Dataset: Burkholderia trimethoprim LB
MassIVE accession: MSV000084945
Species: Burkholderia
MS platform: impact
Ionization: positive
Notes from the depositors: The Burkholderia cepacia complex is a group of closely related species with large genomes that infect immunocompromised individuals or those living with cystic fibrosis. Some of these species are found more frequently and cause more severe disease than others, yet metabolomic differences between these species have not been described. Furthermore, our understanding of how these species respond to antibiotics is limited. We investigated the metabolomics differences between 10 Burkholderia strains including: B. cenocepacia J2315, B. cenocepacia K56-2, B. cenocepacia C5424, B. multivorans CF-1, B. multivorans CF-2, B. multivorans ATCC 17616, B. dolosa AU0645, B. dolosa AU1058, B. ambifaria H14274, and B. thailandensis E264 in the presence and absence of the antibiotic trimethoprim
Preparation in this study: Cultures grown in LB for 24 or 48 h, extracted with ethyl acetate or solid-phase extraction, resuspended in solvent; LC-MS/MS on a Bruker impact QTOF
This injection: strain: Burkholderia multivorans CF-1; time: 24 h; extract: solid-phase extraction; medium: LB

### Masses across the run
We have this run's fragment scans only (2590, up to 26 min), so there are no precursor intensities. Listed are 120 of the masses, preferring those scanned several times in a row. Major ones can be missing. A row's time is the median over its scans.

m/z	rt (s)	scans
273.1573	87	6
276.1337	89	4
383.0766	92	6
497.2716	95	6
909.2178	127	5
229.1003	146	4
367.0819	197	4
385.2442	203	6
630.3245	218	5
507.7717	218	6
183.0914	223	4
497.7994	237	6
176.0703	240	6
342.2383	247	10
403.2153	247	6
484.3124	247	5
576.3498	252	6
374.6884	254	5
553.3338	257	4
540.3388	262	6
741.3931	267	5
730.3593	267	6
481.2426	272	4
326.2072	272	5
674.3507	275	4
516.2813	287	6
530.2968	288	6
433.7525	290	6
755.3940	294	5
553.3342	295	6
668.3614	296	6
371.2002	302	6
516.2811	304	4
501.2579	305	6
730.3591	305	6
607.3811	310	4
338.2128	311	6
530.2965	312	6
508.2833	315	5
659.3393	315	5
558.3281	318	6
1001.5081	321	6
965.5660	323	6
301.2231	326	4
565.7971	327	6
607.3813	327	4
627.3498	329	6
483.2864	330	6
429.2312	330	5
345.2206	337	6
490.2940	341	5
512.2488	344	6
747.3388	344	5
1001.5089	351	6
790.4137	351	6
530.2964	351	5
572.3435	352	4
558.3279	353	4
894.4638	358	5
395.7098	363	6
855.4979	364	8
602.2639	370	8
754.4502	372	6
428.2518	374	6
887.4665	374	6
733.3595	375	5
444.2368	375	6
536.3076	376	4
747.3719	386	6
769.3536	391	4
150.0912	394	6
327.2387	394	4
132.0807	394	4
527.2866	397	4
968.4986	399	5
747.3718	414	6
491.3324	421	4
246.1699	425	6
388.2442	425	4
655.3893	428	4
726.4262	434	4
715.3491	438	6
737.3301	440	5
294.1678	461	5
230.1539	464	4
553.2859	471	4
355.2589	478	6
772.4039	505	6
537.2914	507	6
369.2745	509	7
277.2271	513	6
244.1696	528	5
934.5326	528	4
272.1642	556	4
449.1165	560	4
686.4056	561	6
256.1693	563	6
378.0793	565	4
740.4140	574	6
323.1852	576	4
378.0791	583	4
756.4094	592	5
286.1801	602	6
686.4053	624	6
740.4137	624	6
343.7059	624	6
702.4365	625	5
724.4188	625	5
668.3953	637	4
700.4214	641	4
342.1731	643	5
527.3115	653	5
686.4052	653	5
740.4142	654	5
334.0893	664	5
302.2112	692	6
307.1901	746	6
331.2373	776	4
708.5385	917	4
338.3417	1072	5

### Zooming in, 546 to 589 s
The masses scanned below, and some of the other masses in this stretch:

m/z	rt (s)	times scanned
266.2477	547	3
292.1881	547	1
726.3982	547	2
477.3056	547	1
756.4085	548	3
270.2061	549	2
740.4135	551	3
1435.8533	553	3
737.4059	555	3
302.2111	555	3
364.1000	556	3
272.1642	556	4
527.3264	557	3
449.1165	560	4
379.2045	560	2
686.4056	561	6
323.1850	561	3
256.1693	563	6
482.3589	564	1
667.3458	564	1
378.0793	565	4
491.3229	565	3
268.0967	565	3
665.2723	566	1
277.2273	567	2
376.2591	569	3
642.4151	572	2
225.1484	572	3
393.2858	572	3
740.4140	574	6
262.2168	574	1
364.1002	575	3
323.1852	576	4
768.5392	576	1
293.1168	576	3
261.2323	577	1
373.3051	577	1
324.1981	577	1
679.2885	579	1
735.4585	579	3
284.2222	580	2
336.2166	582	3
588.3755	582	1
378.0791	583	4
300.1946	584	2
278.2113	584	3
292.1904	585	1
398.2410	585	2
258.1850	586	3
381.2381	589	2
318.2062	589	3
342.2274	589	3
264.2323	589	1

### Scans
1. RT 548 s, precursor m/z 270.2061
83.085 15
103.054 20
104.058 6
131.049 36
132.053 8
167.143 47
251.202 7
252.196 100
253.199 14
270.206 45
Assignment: Likely formula C15H27NO3 ([M+H]+, ion C15H28NO3+). (p = 0.71).
Peak assignments: 83.085 = C6H11+ | 103.054 = C8H7+ | 131.049 = C9H7O+ | 167.143 = C11H19O+ | 252.196 = C15H26NO2+ (loss of H2O) | 270.206 = C15H28NO3+ (precursor)

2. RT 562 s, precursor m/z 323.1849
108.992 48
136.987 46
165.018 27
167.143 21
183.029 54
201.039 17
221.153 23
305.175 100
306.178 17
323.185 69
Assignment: Composition C18H27O5+; not identified further. (p = 0.99).
Peak assignments: 165.018 = C8H5O4+ | 167.143 = C11H19O+ | 183.029 = C8H7O5+ | 221.153 = C14H21O2+ | 305.175 = C18H25O4+ (loss of H2O) | 323.185 = C18H27O5+ (precursor)

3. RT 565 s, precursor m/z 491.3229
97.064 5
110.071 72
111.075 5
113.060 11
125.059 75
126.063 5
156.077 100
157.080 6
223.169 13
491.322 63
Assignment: Fragments with one fitting formula: 156.077 C6H10N3O2+, 125.059 C7H9O2+, 113.060 C6H9O2+, 110.071 C5H8N3+, 97.064 C6H9O+. Formula candidates: C26H43N4O5+, score 0.36. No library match.

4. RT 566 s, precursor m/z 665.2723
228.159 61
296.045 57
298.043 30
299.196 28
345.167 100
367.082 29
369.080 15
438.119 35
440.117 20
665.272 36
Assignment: No confident formula. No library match.

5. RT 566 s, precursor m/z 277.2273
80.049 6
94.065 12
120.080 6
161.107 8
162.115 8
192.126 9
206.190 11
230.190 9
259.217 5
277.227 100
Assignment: Tentative composition C17H29N2O+. (p = 0.82).
Peak assignments: 80.049 = C5H6N+ | 94.065 = C6H8N+ | 120.080 = C8H10N+ | 161.107 = C10H13N2+ | 162.115 = C10H14N2+• | 192.126 = C11H16N2O+• | 206.190 = C14H24N+ (loss of C3H5NO) | 230.190 = C16H24N+ (loss of CH5NO) | 259.217 = C17H27N2+ (loss of H2O) | 277.227 = C17H29N2O+ (precursor)

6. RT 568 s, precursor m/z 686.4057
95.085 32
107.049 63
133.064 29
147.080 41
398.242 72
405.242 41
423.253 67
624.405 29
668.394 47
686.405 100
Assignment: Fragments with one fitting formula: 107.049 C7H7O+, 95.085 C7H11+. No confident formula. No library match.

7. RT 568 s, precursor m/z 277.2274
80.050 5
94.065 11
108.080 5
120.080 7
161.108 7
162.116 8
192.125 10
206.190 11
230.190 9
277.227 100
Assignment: Tentative composition C17H29N2O+. (p = 0.82).
Peak assignments: 80.050 = C5H6N+ | 94.065 = C6H8N+ | 108.080 = C7H10N+ | 120.080 = C8H10N+ | 162.116 = C10H14N2+• | 192.125 = C11H16N2O+• | 206.190 = C14H24N+ (loss of C3H5NO) | 230.190 = C16H24N+ (loss of CH5NO) | 277.227 = C17H29N2O+ (precursor)

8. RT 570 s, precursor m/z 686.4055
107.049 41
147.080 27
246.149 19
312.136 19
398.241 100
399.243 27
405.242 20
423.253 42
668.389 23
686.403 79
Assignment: Fragments with one fitting formula: 147.080 C10H11O+, 107.049 C7H7O+. No confident formula. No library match.

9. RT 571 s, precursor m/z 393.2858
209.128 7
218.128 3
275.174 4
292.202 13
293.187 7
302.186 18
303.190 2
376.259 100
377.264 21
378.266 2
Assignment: [M+NH4]+ of C21H33N3O3; best candidate, uncertain: CC(C)(C)C(=O)Nc1cc(NC(=O)C(C)(C)C)cc(NC(=O)C(C)(C)C)c1. (p = 0.67).
Peak assignments: 209.128 = C11H17N2O2+ | 292.202 = C16H26N3O2+ | 376.259 = C21H34N3O3+ (loss of NH3)
Possible structures for C21H33N3O3 [M+NH4]+ (probability): 67% CC(C)(C)C(=O)Nc1cc(NC(=O)C(C)(C)C)cc(NC(=O)C(C)(C)C)c1 | 5% N-[3,5-bis(2-methylbutanoylamino)phenyl]-2-methylbutanamide, CCC(C)C(=O)Nc1cc(NC(=O)C(C)CC)cc(NC(=O)C(C)CC)c1 | 28% something else

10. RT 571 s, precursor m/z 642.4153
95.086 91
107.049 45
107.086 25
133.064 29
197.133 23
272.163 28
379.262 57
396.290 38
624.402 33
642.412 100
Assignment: Fragments with one fitting formula: 133.064 C9H9O+, 107.086 C8H11+, 107.049 C7H7O+, 95.086 C7H11+. No confident formula. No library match.

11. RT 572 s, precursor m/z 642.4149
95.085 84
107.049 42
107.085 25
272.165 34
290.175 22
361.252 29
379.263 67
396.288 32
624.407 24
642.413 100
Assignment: Fragments with one fitting formula: 107.085 C8H11+, 107.049 C7H7O+, 95.085 C7H11+. No confident formula. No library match.

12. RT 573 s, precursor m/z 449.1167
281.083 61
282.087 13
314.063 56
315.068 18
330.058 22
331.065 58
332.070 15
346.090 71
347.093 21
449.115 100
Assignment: Tentative composition C24H21N2O5S+. (p = 0.70).
Peak assignments: 281.083 = C20H11NO+• | 314.063 = C20H12NOS+ | 330.058 = C20H12NO2S+ | 331.065 = C20H13NO2S+• | 346.090 = C21H16NO2S+ | 449.115 = C24H21N2O5S+ (precursor)

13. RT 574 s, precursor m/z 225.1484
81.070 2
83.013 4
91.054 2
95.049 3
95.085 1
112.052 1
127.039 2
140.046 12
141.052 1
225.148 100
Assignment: Likely formula C13H20O3 ([M+H]+, ion C13H21O3+). (p = 0.97).
Peak assignments: 81.070 = C6H9+ | 83.013 = C4H3O2+ | 91.054 = C7H7+ | 95.049 = C6H7O+ | 95.085 = C7H11+ | 127.039 = C6H7O3+ (loss of C7H14) | 140.046 = C7H8O3+• | 225.148 = C13H21O3+ (precursor)
Possible structures for C13H20O3 [M+H]+ (probability): 12% Violapyrone I, CCCCCCCc1cc(O)c(C)c(=O)o1 | 8% Violapyrone B, Cc1c(O)cc(CCCCC(C)C)oc1=O | 80% something else

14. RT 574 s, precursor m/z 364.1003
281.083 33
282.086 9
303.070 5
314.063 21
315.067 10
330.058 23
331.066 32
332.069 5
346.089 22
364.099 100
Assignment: Likely formula C21H17NO3S ([M+H]+, ion C21H18NO3S+). (p = 0.78).
Peak assignments: 281.083 = C20H11NO+• | 303.070 = C19H13NOS+• | 314.063 = C20H12NOS+ | 330.058 = C20H12NO2S+ | 331.066 = C20H13NO2S+• | 346.089 = C21H16NO2S+ (loss of H2O) | 364.099 = C21H18NO3S+ (precursor)

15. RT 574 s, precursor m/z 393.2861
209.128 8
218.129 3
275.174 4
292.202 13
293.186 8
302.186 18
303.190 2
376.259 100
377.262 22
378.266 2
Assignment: [M+NH4]+ of C21H33N3O3; best candidate, uncertain: CC(C)(C)C(=O)Nc1cc(NC(=O)C(C)(C)C)cc(NC(=O)C(C)(C)C)c1. (p = 0.67). Class: Benzene and substituted derivatives.
Peak assignments: 209.128 = C11H17N2O2+ | 275.174 = C16H23N2O2+ | 292.202 = C16H26N3O2+ | 293.186 = C16H25N2O3+ | 376.259 = C21H34N3O3+ (loss of NH3)
Possible structures for C21H33N3O3 [M+NH4]+ (probability): 67% CC(C)(C)C(=O)Nc1cc(NC(=O)C(C)(C)C)cc(NC(=O)C(C)(C)C)c1 | 5% N-[3,5-bis(2-methylbutanoylamino)phenyl]-2-methylbutanamide, CCC(C)C(=O)Nc1cc(NC(=O)C(C)CC)cc(NC(=O)C(C)CC)c1 | 28% something else

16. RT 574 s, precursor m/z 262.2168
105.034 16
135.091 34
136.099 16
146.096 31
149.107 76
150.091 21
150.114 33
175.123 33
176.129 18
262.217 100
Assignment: Tentative composition C17H28NO+. A better scan would help confirm this.

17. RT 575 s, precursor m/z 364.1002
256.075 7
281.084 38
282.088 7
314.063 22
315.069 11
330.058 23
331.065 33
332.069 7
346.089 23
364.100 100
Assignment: Likely formula C21H17NO3S ([M+H]+, ion C21H18NO3S+). (p = 0.78).
Peak assignments: 256.075 = C18H10NO+ | 281.084 = C20H11NO+• | 314.063 = C20H12NOS+ | 330.058 = C20H12NO2S+ | 331.065 = C20H13NO2S+• | 346.089 = C21H16NO2S+ (loss of H2O) | 364.100 = C21H18NO3S+ (precursor)

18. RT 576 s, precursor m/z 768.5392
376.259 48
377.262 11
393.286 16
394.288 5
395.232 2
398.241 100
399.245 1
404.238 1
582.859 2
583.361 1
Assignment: Elutes with scan 9, and the two masses fit one molecule, C21H33N3O3, as [M+NH4]+ there and [2M+NH4]+ here. The ion is then C42H70N7O6+.
Peak assignments: 376.259 = C21H34N3O3+ | 393.286 = C21H37N4O3+

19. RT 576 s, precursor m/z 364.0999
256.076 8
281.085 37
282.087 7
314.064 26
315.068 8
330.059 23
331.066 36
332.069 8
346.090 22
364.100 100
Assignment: Likely formula C21H17NO3S ([M+H]+, ion C21H18NO3S+).

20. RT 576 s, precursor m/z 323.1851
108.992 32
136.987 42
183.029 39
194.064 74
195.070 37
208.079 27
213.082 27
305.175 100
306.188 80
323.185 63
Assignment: Likely formula C18H26O5 ([M+H]+, ion C18H27O5+).

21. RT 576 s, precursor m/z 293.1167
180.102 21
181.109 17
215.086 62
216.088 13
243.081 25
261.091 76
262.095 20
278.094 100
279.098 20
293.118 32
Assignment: Likely formula C19H16O3 ([M+H]+, ion C19H17O3+). (p = 0.98). Class: Benzene and substituted derivatives.
Peak assignments: 215.086 = C17H11+ (loss of C2H6O3) | 243.081 = C18H11O+ | 261.091 = C18H13O2+ (loss of CH4O) | 278.094 = C18H14O3+• | 293.118 = C19H17O3+ (precursor)

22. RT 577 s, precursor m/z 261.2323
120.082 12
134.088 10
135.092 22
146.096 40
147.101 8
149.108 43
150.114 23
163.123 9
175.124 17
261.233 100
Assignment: Tentative composition C17H29N2+. (p = 0.51).
Peak assignments: 120.082 = C8H10N+ | 135.092 = C8H11N2+ | 146.096 = C10H12N+ | 149.108 = C9H13N2+ | 150.114 = C9H14N2+• | 163.123 = C10H15N2+ (loss of C7H14) | 261.233 = C17H29N2+ (precursor)

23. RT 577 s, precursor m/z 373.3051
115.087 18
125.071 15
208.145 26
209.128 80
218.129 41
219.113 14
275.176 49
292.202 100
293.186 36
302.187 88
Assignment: Fragments with one fitting formula: 125.071 C6H9N2O+, 115.087 C5H11N2O+. No confident formula. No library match.

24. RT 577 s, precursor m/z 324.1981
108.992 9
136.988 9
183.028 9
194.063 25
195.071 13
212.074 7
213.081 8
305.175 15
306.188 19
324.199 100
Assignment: Tentative composition C18H30NO2S+. (p = 0.72).
Peak assignments: 194.063 = C10H12NOS+ | 195.071 = C10H13NOS+• | 212.074 = C10H14NO2S+ | 213.081 = C10H15NO2S+• | 306.188 = C18H28NOS+ (loss of H2O) | 324.199 = C18H30NO2S+ (precursor)

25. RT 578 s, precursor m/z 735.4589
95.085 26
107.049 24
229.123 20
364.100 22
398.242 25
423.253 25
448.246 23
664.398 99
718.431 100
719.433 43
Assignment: Fragments with one fitting formula: 107.049 C7H7O+, 95.085 C7H11+. No confident formula. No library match.

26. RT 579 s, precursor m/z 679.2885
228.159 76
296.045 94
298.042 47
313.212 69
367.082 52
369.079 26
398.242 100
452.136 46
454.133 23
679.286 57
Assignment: No confident formula. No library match.

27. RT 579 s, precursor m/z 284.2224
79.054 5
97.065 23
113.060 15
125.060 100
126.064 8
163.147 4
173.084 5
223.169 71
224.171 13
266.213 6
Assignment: Tentative composition C16H30NO3+. (p = 0.50).
Peak assignments: 79.054 = C6H7+ | 97.065 = C6H9O+ | 113.060 = C6H9O2+ | 125.060 = C7H9O2+ | 163.147 = C12H19+ | 223.169 = C14H23O2+ (loss of C2H7NO)

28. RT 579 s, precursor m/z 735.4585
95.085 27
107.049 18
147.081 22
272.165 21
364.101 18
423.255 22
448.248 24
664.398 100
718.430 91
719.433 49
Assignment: Fragments with one fitting formula: 107.049 C7H7O+, 95.085 C7H11+. No confident formula. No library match.

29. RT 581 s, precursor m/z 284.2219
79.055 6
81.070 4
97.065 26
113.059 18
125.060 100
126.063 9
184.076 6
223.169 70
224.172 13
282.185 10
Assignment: Tentative composition C16H30NO3+. (p = 0.50).
Peak assignments: 79.055 = C6H7+ | 81.070 = C6H9+ | 97.065 = C6H9O+ | 113.059 = C6H9O2+ | 125.060 = C7H9O2+ | 223.169 = C14H23O2+ (loss of C2H7NO)

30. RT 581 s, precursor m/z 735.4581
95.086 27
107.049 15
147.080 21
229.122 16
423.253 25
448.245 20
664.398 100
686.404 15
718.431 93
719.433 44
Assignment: Neutral losses: NH3 to 718.431. Fragments with one fitting formula: 107.049 C7H7O+, 95.086 C7H11+. No confident formula. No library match.

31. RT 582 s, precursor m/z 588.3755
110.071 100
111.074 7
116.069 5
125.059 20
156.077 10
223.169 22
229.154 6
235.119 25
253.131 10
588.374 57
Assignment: Fragments with one fitting formula: 156.077 C6H10N3O2+, 125.059 C7H9O2+, 110.071 C5H8N3+. No confident formula. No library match.

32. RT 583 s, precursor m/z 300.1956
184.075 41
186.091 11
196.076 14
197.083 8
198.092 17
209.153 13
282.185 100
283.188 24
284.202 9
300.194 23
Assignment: Neutral losses: H2O to 282.185. Formula candidates: C19H26NO2+, score 0.97. Top candidate: [M+H]+ of C19H25NO2. If C19H26NO2+: fragments: 282.185 C19H24NO+, 209.153 C13H21O2+, 198.092 C13H12NO+, 186.091 C12H12NO+, 184.075 C12H10NO+. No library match.

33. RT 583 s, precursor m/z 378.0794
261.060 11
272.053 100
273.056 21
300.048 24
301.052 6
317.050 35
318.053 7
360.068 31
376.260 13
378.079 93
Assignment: Neutral losses: H2O to 360.068. Formula candidates: C21H16NO4S+, score 0.23. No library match.

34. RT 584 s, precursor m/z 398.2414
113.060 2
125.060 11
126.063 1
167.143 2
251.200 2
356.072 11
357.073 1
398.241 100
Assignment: Composition C21H33N3NaO3+; not identified further. (p = 0.92). Class: Benzene and substituted derivatives. This ion alone may not settle the call.
Peak assignments: 113.060 = C6H9O2+ | 125.060 = C7H9O2+ | 167.143 = C11H19O+ | 251.200 = C16H27O2+ | 398.241 = C21H33N3NaO3+ (precursor)

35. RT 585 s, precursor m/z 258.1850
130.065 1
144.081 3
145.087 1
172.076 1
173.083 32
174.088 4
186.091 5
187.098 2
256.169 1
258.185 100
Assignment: [M+H]+ of C17H23NO, probably HMHQ, CCCCCCCc1[nH]c2ccccc2c(=O)c1C. (p = 0.83).
Peak assignments: 144.081 = C10H10N+ | 173.083 = C11H11NO+• | 186.091 = C12H12NO+ (*CCc1[nH]c2ccccc2c(=O)c1C) | 258.185 = C17H24NO+ (precursor)
Possible structures for C17H23NO [M+H]+ (probability): 83% HMHQ, CCCCCCCc1[nH]c2ccccc2c(=O)c1C | 17% something else

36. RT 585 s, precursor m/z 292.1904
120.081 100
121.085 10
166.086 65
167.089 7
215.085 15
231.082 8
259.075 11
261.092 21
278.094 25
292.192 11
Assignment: [M+H]+ of C17H25NO3; best candidate, uncertain: Phe-C8:0, CCCCCCCC(=O)NC(Cc1ccccc1)C(=O)O. (p = 0.68). Class: Carboxylic acids and derivatives.
Peak assignments: 120.081 = C8H10N+ | 166.086 = C9H12NO2+ | 292.192 = C17H26NO3+ (precursor)
Possible structures for C17H25NO3 [M+H]+ (probability): 68% Phe-C8:0, CCCCCCCC(=O)NC(Cc1ccccc1)C(=O)O | 32% something else

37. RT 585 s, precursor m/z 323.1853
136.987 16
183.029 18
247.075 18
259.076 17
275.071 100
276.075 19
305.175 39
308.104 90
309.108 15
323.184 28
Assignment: Tentative composition C18H27O5+. Much of the strong signal is not assigned to this ion.

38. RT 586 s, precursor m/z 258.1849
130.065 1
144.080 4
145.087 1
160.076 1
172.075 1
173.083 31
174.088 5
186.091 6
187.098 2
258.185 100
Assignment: [M+H]+ of C17H23NO, probably HMHQ, CCCCCCCc1[nH]c2ccccc2c(=O)c1C. (p = 0.83).
Peak assignments: 144.080 = C10H10N+ | 173.083 = C11H11NO+• | 186.091 = C12H12NO+ (*CCc1[nH]c2ccccc2c(=O)c1C) | 258.185 = C17H24NO+ (precursor)
Possible structures for C17H23NO [M+H]+ (probability): 83% HMHQ, CCCCCCCc1[nH]c2ccccc2c(=O)c1C | 17% something else

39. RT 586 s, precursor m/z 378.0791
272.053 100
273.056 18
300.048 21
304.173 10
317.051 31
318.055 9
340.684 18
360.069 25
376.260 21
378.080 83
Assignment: Neutral losses: H2O to 360.069. No confident formula. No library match.

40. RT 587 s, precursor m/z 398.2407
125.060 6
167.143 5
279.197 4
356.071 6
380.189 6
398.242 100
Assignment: [M+Na]+ of C21H33N3O3; best candidate, uncertain: CC(C)(C)C(=O)Nc1cc(NC(=O)C(C)(C)C)cc(NC(=O)C(C)(C)C)c1. This ion alone may not settle the call. (p = 0.65).
Peak assignments: 125.060 = C7H9O2+ | 167.143 = C11H19O+ | 279.197 = C20H25N+• | 398.242 = C21H33N3NaO3+ (precursor)

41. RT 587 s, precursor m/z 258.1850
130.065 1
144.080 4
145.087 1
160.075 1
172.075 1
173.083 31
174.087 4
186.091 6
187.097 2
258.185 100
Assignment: [M+H]+ of C17H23NO, probably HMHQ, CCCCCCCc1[nH]c2ccccc2c(=O)c1C. (p = 0.83). Class: Quinolines and derivatives.
Peak assignments: 144.080 = C10H10N+ | 173.083 = C11H11NO+• | 186.091 = C12H12NO+ (*CCc1[nH]c2ccccc2c(=O)c1C) | 258.185 = C17H24NO+ (precursor)
Possible structures for C17H23NO [M+H]+ (probability): 83% HMHQ, CCCCCCCc1[nH]c2ccccc2c(=O)c1C | 17% something else

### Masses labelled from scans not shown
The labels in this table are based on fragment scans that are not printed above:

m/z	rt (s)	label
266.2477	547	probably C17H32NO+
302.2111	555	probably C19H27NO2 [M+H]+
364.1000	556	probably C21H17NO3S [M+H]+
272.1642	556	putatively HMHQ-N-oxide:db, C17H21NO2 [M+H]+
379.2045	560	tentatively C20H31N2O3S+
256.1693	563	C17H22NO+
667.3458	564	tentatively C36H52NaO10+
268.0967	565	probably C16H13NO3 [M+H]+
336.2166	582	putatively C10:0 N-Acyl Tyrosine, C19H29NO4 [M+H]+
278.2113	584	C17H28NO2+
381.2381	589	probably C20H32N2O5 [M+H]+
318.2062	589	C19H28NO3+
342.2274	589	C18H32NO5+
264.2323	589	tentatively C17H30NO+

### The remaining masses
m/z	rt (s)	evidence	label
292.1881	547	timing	probably [M+Na]+ of the molecule that gives 270.2061 (C15H27NO3)
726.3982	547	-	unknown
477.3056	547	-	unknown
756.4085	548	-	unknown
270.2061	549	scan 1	probably C15H27NO3 [M+H]+
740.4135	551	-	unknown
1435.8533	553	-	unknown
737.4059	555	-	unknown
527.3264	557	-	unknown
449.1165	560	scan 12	tentatively C24H21N2O5S+
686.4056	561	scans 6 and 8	unknown
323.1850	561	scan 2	C18H27O5+
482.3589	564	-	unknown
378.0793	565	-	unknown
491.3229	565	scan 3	unknown
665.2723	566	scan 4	unknown
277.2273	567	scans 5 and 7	tentatively C17H29N2O+
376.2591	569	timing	probably [M+H]+ of the molecule that gives 393.2858 (C21H33N3O3), usually a lab contaminant
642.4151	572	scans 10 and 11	unknown
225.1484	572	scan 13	probably C13H20O3 [M+H]+
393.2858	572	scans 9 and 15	tentatively CC(C)(C)C(=O)Nc1cc(NC(=O)C(C)(C)C)cc(NC(=O)C(C)(C)C)c1, C21H33N3O3 [M+NH4]+, usually a lab contaminant
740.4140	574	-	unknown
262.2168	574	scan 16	tentatively C17H28NO+
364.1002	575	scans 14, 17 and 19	probably C21H17NO3S [M+H]+
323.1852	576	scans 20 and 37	probably C18H26O5 [M+H]+
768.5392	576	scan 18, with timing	probably [2M+NH4]+ of the molecule that gives 393.2858 (C21H33N3O3), usually a lab contaminant
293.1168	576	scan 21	probably C19H16O3 [M+H]+
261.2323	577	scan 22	tentatively C17H29N2+
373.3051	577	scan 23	unknown
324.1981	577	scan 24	tentatively C18H30NO2S+
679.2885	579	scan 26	unknown
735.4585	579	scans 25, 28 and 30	unknown
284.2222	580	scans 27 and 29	tentatively C16H30NO3+
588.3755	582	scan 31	unknown
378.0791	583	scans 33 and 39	unknown
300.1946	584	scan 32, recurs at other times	unknown (perhaps background, or a peak's tail)
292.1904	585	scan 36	tentatively Phe-C8:0, C17H25NO3 [M+H]+
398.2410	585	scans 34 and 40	tentatively CC(C)(C)C(=O)Nc1cc(NC(=O)C(C)(C)C)cc(NC(=O)C(C)(C)C)c1, C21H33N3O3 [M+Na]+, usually a lab contaminant
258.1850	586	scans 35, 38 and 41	likely HMHQ, C17H23NO [M+H]+

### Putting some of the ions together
- At 549 s, 2 masses probably come from one molecule, C15H27NO3: 270.2061 [M+H]+ and 292.1881 [M+Na]+.
- At 572 s, 3 masses probably come from one molecule, tentatively CC(C)(C)C(=O)Nc1cc(NC(=O)C(C)(C)C)cc(NC(=O)C(C)(C)C)c1 (C21H33N3O3), usually a lab contaminant: 393.2858 [M+NH4]+, 376.2591 [M+H]+ and 768.5392 [2M+NH4]+.